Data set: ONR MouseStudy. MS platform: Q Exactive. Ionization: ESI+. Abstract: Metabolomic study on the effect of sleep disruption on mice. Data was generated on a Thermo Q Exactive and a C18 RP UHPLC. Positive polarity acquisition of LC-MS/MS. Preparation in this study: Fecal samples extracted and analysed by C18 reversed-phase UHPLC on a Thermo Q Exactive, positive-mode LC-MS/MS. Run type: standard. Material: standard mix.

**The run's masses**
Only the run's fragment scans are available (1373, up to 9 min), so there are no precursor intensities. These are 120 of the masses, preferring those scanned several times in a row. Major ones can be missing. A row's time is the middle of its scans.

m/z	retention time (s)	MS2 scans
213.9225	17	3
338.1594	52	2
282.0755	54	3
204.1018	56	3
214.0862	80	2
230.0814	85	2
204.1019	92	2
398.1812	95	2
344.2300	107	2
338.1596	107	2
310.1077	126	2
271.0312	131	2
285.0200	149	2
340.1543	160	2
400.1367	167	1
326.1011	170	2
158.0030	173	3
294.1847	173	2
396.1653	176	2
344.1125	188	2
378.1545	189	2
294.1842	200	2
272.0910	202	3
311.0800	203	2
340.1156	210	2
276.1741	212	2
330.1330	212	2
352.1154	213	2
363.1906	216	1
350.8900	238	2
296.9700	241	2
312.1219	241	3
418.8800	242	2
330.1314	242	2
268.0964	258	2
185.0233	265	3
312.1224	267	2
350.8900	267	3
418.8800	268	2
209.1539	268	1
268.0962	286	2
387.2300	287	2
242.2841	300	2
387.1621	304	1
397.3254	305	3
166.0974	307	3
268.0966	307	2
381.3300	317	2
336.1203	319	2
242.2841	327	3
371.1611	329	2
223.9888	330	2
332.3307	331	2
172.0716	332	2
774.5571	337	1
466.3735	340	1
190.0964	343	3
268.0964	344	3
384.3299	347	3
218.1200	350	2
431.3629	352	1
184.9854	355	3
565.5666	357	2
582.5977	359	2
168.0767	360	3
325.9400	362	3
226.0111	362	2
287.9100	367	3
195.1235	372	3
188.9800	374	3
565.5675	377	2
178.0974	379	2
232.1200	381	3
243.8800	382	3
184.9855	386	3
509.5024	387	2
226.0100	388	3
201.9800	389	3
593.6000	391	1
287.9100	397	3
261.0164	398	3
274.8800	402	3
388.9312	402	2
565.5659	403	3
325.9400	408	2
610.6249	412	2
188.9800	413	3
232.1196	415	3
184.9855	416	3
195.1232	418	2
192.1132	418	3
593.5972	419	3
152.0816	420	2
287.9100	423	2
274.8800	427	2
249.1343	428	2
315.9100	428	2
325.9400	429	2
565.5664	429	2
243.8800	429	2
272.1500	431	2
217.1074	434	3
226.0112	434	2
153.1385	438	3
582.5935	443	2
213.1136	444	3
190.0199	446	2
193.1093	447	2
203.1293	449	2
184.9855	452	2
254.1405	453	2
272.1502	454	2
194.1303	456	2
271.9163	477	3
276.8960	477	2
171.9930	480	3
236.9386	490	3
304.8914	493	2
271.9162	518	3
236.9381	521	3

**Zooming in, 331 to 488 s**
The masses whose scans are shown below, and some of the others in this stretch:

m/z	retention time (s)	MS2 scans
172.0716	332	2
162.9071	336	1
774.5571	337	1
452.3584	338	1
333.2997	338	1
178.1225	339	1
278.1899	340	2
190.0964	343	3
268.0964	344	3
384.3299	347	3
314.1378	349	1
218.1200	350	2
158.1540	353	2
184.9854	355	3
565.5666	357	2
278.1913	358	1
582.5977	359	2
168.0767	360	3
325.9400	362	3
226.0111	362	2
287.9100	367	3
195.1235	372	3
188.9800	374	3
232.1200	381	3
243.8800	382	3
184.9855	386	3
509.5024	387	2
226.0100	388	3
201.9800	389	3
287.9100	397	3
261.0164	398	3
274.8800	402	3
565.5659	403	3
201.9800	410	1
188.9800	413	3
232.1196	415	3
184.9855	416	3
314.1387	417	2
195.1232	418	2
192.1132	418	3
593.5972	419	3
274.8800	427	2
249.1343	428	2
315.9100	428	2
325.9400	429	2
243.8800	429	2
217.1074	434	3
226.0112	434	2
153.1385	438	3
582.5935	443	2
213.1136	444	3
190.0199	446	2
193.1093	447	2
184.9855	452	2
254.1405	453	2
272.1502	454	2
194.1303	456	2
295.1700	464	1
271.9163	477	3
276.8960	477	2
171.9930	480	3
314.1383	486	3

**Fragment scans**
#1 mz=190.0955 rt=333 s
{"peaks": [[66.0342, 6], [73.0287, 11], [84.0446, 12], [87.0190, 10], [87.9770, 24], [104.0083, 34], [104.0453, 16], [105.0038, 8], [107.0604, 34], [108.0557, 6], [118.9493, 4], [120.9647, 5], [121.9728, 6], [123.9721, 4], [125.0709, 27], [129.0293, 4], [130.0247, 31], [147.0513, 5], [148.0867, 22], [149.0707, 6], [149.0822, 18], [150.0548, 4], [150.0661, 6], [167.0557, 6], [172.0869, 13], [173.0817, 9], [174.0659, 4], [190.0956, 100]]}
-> By mass alone: 148.0867 C8H10N3+, 107.0604 C6H7N2+, 84.0446 C4H6NO+, 66.0342 C4H4N+. Commonly read as 84.0446 (glutamate or glutamine fragment), though other structures fit.

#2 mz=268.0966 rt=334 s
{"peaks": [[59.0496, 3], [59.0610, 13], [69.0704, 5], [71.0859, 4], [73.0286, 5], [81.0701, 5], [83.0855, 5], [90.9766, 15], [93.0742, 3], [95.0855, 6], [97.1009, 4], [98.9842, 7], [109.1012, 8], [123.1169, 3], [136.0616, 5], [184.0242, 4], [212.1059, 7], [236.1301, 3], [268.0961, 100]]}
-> Best ion formula, uncertain: C16H14NO3+. A better scan would help confirm this.

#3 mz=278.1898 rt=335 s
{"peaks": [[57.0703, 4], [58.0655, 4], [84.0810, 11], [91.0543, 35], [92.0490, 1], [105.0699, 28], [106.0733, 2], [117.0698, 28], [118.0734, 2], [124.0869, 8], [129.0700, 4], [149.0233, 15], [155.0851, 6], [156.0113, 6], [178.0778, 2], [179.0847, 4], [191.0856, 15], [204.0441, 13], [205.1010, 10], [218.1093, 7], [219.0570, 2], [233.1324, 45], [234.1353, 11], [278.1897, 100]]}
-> Ion formula C20H24N+; adduct and structure open. Estimated probability 1.00. Class: Dibenzocycloheptenes.
Annotated peaks: 278.1897 C20H24N+ (precursor); 233.1324 C18H17+; 218.1093 C17H14+•; 205.1010 C16H13+; 191.0856 C15H11+; 179.0847 C14H11+; 155.0851 C12H11+; 129.0700 C10H9+; 117.0698 C9H9+; 105.0699 C8H9+; 91.0543 C7H7+; 84.0810 C5H10N+; 58.0655 C3H8N+; 57.0703 C4H9+

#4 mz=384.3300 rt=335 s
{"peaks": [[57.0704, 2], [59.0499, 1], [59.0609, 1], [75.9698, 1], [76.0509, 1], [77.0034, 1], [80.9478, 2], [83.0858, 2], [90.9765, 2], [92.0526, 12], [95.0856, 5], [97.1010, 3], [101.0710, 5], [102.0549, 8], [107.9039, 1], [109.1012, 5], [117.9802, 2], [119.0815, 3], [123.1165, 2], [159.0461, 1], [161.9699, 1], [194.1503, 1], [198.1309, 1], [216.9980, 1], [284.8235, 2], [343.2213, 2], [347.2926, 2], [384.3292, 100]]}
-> By mass alone: 123.1165 C9H15+, 119.0815 C4H11N2O2+, 109.1012 C8H13+, 102.0549 C4H8NO2+, 101.0710 C4H9N2O+, 97.1010 C7H13+, 95.0856 C7H11+, 83.0858 C6H11+, 59.0609 C2H7N2+, 59.0499 C3H7O+, 57.0704 C4H9+.

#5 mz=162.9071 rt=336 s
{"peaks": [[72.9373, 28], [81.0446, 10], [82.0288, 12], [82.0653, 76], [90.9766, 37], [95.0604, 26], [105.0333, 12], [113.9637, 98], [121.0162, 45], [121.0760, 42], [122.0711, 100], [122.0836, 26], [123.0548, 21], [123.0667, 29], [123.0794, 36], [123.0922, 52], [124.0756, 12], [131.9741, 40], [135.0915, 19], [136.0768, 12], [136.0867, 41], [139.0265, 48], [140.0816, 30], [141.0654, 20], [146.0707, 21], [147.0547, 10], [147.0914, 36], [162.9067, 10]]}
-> Not annotated.

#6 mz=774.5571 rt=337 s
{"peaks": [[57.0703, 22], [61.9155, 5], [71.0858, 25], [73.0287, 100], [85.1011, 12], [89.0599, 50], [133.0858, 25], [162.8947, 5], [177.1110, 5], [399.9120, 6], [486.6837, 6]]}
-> Best ion formula, uncertain: C38H80NO14+. Estimated probability 0.54.
Possible structures for C38H76O14 [M+NH4]+ (probability): CCCCCCCCCCCCCOCCOCCOCCOCCOCCOCCOCCOCCOCCOCCOCCOCCOC=O (in silico): 8%; CCCCCCCCCCCCCOCCOCCOCCOCCOCCOCCOCCOCCOCCOCCOCCOCCC(=O)O: 4%; other: 88%
Annotated peaks: 133.0858 C6H13O3+; 89.0599 C4H9O2+; 85.1011 C6H13+; 73.0287 C3H5O2+; 71.0858 C5H11+; 57.0703 C4H9+

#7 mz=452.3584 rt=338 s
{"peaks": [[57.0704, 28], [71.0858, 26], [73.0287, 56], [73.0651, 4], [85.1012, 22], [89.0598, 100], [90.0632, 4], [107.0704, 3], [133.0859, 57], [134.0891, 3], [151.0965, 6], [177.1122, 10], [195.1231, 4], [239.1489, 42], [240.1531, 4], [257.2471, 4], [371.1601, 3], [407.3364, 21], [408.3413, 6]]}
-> Likely formula C23H46O7 ([M+NH4]+, ion C23H50NO7+). Estimated probability 0.86.
Possible structures for C23H46O7 [M+NH4]+ (probability): CCCCCCCCCCCCOCCOCCOCCOCCOCCOC=O (in silico): 9%; C=CCCCCCCCCCOCCOCCOCCOCCOCCOCCO: 7%; other: 84%
Annotated peaks: 407.3364 C22H47O6+; 257.2471 C16H33O2+; 239.1489 C10H23O6+; 195.1231 C8H19O5+; 177.1122 C8H17O4+; 151.0965 C6H15O4+; 133.0859 C6H13O3+; 89.0598 C4H9O2+; 85.1012 C6H13+; 73.0651 C4H9O+; 73.0287 C3H5O2+; 71.0858 C5H11+; 57.0704 C4H9+

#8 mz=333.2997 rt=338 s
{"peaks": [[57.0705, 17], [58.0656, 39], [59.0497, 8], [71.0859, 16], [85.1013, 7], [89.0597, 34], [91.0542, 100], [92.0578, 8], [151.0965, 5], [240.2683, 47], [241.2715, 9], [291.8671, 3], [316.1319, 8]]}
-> [M+H]+ of C19H40O4; a weak lead is 2-[2-(2-tridecoxyethoxy)ethoxy]ethanol, CCCCCCCCCCCCCOCCOCCOCCO or something close to it. Estimated probability 0.52. Class: Organooxygen compounds.
Annotated peaks: 151.0965 C6H15O4+; 91.0542 C7H7+; 85.1013 C6H13+; 71.0859 C5H11+; 59.0497 C3H7O+; 57.0705 C4H9+

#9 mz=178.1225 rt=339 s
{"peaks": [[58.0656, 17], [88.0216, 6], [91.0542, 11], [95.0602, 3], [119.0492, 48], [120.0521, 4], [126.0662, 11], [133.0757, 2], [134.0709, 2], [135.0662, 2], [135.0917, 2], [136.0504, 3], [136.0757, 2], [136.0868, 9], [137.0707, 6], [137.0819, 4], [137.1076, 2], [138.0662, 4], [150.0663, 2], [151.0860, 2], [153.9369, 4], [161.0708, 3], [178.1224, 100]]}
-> Likely formula C11H15NO ([M+H]+, ion C11H16NO+). Estimated probability 0.97.
Annotated peaks: 178.1224 C11H16NO+ (precursor); 136.0757 C8H10NO+; 119.0492 C8H7O+; 91.0542 C7H7+; 58.0656 C3H8N+

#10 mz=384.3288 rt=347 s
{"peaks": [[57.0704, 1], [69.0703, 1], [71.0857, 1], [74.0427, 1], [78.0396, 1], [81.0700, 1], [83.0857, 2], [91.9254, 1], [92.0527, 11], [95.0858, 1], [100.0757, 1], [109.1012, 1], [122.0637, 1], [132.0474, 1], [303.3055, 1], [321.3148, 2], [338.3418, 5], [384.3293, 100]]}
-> Ion C23H46NOS+; neutral C23H45NOS, RDBE 2; structure open.
Annotated peaks: 384.3293 C23H46NOS+ (precursor); 338.3418 C22H44NO+; 321.3148 C22H41O+; 303.3055 C22H39+; 132.0474 C5H10NOS+; 122.0637 C4H12NOS+; 109.1012 C8H13+; 100.0757 C5H10NO+; 95.0858 C7H11+; 92.0527 C3H10NS+; 83.0857 C6H11+; 81.0700 C6H9+; 71.0857 C5H11+; 69.0703 C5H9+; 57.0704 C4H9+

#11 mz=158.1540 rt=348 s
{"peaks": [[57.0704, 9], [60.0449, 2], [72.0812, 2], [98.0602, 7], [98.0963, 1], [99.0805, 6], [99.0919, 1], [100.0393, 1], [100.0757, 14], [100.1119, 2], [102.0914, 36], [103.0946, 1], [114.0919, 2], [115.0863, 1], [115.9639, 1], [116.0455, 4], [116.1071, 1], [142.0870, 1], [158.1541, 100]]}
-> Likely formula C9H19NO ([M+H]+, ion C9H20NO+). Estimated probability 0.93.
Annotated peaks: 158.1541 C9H20NO+ (precursor); 114.0919 C6H12NO+; 102.0914 C5H12NO+; 100.1119 C6H14N+; 100.0757 C5H10NO+; 99.0805 C6H11O+; 72.0812 C4H10N+; 60.0449 C2H6NO+; 57.0704 C4H9+

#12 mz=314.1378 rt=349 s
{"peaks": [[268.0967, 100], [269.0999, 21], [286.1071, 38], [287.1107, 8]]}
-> Coumarin 314, CCOC(=O)c1cc2cc3c4c(c2oc1=O)CCCN4CCC3; C18H19NO4, [M+H]+. No standard was run. Estimated probability 0.94.
Possible structures for C18H19NO4 [M+H]+ (probability): Coumarin 314, CCOC(=O)c1cc2cc3c4c(c2oc1=O)CCCN4CCC3: 94%; other: 6%
Annotated peaks: 286.1071 C16H16NO4+; 268.0967 C16H14NO3+

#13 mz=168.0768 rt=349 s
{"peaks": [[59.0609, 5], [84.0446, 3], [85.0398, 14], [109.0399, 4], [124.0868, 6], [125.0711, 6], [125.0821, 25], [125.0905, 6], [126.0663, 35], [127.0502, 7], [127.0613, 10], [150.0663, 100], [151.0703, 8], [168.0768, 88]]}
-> Likely formula C7H9N3O2 ([M+H]+, ion C7H10N3O2+). Estimated probability 0.95.
Possible structures for C7H9N3O2 [M+H]+ (probability): N-(6-methoxypyrimidin-4-yl)acetamide, COc1cc(NC(C)=O)ncn1: 6%; CC(=O)c1c(N)nc(C)[nH]c1=O (in silico): 4%; N-(2-methyl-6-oxo-1H-pyrimidin-4-yl)acetamide, CC(=O)Nc1cc(=O)[nH]c(C)n1 (in silico): 3%; other: 87%
Annotated peaks: 168.0768 C7H10N3O2+ (precursor); 150.0663 C7H8N3O+; 127.0502 C5H7N2O2+; 126.0663 C5H8N3O+; 125.0711 C6H9N2O+; 124.0868 C6H10N3+; 85.0398 C3H5N2O+; 59.0609 C2H7N2+

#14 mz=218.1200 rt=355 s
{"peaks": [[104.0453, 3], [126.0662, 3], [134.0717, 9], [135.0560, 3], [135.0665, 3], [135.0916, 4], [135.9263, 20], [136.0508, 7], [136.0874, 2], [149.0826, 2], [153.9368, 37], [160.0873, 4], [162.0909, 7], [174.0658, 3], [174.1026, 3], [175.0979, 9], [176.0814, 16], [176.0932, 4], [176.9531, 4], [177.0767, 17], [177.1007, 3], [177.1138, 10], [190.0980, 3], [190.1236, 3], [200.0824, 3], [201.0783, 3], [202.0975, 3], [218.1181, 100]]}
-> No confident match or formula.

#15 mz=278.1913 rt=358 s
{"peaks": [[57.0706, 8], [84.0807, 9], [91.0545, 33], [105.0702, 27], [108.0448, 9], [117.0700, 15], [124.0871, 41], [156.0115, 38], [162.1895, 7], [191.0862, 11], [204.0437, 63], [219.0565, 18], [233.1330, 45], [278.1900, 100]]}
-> Ion formula C20H24N+; adduct and structure open.

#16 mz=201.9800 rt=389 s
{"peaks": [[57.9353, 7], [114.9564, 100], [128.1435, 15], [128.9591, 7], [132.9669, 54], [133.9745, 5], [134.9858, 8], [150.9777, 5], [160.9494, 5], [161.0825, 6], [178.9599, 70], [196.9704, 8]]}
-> Reads as inorganic or metal-containing ion. Estimated probability 0.80.

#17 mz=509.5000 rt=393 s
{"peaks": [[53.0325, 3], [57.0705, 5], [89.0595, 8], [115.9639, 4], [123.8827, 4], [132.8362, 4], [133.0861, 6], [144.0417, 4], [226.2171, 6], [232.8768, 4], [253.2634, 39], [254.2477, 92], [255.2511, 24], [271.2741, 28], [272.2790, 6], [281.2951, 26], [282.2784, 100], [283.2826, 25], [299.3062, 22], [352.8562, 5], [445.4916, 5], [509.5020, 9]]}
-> Likely N-[2-(tetradecanoylamino)ethyl]hexadecanamide, CCCCCCCCCCCCCCCC(=O)NCCNC(=O)CCCCCCCCCCCCC or a close isomer (C32H64N2O2, [M+H]+). Estimated probability 0.78.
Annotated peaks: 509.5020 C32H65N2O2+ (precursor); 299.3062 C18H39N2O+; 282.2784 C18H36NO+; 281.2951 C18H37N2+; 271.2741 C16H35N2O+; 254.2477 C16H32NO+; 253.2634 C16H33N2+; 226.2171 C14H28NO+; 57.0705 C4H9+

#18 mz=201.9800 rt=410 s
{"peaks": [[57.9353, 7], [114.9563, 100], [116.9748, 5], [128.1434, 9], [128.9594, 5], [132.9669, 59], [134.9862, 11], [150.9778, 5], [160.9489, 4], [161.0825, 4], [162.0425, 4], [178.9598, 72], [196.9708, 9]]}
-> Reads as inorganic or metal-containing ion. Estimated probability 0.80.

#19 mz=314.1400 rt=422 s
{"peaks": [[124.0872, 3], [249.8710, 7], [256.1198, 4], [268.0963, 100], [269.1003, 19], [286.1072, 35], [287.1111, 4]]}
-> [M+H]+ of C18H19NO4, probably Coumarin 314, CCOC(=O)c1cc2cc3c4c(c2oc1=O)CCCN4CCC3. Estimated probability 0.86. Class: Coumarins and derivatives.
Possible structures for C18H19NO4 [M+H]+ (probability): Coumarin 314, CCOC(=O)c1cc2cc3c4c(c2oc1=O)CCCN4CCC3: 86%; other: 14%
Annotated peaks: 286.1072 C16H16NO4+; 268.0963 C16H14NO3+

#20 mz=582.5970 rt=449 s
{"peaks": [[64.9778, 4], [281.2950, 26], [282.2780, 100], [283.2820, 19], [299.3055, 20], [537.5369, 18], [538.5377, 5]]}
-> Likely N-[2-(hexadecanoylamino)ethyl]octadecanamide, CCCCCCCCCCCCCCCCCC(=O)NCCNC(=O)CCCCCCCCCCCCCCC or a close isomer (C36H72N2O2, [M+NH4]+). Estimated probability 0.71.
Annotated peaks: 537.5369 C34H69N2O2+; 299.3055 C18H39N2O+; 282.2780 C18H36NO+; 281.2950 C18H37N2+

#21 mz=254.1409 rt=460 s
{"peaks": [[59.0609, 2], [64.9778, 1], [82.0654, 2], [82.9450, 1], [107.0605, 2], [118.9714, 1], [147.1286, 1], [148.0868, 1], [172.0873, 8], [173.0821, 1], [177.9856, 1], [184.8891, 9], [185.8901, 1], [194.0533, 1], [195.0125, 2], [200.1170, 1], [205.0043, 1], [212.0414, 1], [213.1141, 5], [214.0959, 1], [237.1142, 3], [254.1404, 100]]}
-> Best ion formula, uncertain: C14H16N5+. Estimated probability 0.68.
Annotated peaks: 254.1404 C14H16N5+ (precursor); 237.1142 C14H13N4+; 213.1141 C12H13N4+; 173.0821 C9H9N4+; 172.0873 C10H10N3+; 148.0868 C8H10N3+; 107.0605 C6H7N2+; 82.0654 C5H8N+; 59.0609 C2H7N2+

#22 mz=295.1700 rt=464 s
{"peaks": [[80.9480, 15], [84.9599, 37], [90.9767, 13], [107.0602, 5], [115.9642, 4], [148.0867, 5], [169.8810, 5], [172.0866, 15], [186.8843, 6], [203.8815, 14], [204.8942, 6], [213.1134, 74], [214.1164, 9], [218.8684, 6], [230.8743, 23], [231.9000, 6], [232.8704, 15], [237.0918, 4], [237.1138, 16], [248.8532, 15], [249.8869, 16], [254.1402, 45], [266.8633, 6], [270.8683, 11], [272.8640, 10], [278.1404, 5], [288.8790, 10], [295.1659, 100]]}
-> By mass alone: 148.0867 C8H10N3+, 107.0602 C6H7N2+.

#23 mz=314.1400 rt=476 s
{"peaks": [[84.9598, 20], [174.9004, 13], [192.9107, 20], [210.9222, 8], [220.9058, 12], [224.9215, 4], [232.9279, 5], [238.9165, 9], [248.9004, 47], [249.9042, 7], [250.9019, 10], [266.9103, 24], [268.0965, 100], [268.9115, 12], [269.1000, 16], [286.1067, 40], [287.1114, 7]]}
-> [M+H]+ of C18H19NO4; a weak lead is Coumarin 314, CCOC(=O)c1cc2cc3c4c(c2oc1=O)CCCN4CCC3 or something close to it. Much of the strong signal is not assigned to this ion.

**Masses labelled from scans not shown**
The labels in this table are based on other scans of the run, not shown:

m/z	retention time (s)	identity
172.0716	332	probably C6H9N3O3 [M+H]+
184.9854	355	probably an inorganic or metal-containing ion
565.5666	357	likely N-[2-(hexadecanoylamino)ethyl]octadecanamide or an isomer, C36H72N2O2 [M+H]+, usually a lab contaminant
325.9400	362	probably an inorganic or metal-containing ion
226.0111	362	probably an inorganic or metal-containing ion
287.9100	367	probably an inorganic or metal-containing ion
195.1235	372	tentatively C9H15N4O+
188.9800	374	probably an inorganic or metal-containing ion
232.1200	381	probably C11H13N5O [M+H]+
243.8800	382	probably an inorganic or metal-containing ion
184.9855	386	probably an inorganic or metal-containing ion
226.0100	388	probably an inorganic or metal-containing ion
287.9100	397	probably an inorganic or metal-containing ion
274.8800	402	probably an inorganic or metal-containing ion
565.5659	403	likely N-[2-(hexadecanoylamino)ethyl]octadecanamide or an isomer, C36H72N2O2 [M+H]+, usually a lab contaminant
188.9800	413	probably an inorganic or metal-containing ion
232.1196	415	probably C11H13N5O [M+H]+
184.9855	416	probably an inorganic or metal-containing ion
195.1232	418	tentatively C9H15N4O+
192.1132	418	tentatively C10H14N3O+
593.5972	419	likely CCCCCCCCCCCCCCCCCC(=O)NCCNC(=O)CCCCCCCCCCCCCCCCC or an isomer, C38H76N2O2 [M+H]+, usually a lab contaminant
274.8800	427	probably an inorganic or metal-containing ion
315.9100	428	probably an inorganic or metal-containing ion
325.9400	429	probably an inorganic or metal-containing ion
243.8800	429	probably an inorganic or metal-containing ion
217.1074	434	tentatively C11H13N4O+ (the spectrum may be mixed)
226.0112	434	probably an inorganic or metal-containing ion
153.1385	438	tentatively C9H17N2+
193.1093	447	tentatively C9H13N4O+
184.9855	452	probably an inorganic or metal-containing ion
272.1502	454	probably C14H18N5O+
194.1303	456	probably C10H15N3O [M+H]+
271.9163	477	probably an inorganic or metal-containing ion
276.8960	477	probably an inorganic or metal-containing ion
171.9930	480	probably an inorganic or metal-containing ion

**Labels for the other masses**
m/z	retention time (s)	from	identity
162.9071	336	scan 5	no label
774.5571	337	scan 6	tentatively C38H80NO14+
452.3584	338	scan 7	probably C23H46O7 [M+NH4]+
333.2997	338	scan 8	tentatively 2-[2-(2-tridecoxyethoxy)ethoxy]ethanol or an isomer, C19H40O4 [M+H]+, usually a lab contaminant
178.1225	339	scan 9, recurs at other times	probably C11H15NO [M+H]+ (perhaps background, or a peak's tail)
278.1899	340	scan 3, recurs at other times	C20H24N+ (perhaps background, or a peak's tail)
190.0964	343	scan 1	no label
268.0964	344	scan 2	tentatively C16H14NO3+
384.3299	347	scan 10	C23H46NOS+
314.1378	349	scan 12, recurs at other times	Coumarin 314, C18H19NO4 [M+H]+, usually a lab contaminant (perhaps background, or a peak's tail)
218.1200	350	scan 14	no label
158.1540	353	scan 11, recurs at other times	probably C9H19NO [M+H]+ (perhaps background, or a peak's tail)
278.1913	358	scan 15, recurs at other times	probably C20H24N+ (perhaps background, or a peak's tail)
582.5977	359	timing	probably [M+NH4]+ of the molecule that gives 565.5666 (likely N-[2-(hexadecanoylamino)ethyl]octadecanamide or an isomer), usually a lab contaminant
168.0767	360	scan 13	probably C7H9N3O2 [M+H]+
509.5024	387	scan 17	likely N-[2-(tetradecanoylamino)ethyl]hexadecanamide or an isomer, C32H64N2O2 [M+H]+, usually a lab contaminant
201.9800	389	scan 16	probably an inorganic or metal-containing ion
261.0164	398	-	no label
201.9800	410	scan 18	probably an inorganic or metal-containing ion
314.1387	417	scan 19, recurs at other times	likely Coumarin 314, C18H19NO4 [M+H]+, usually a lab contaminant (perhaps background, or a peak's tail)
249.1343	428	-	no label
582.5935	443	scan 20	likely N-[2-(hexadecanoylamino)ethyl]octadecanamide or an isomer, C36H72N2O2 [M+NH4]+, usually a lab contaminant
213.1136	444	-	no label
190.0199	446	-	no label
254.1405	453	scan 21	tentatively C14H16N5+
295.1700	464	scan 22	no label
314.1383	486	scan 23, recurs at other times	tentatively Coumarin 314 or an isomer, C18H19NO4 [M+H]+ (the spectrum may be mixed), usually a lab contaminant (perhaps background, or a peak's tail)

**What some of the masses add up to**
- At 357 s, 2 masses probably come from one molecule, likely N-[2-(hexadecanoylamino)ethyl]octadecanamide or an isomer (C36H72N2O2), usually a lab contaminant: 565.5666 [M+H]+ and 582.5977 [M+NH4]+.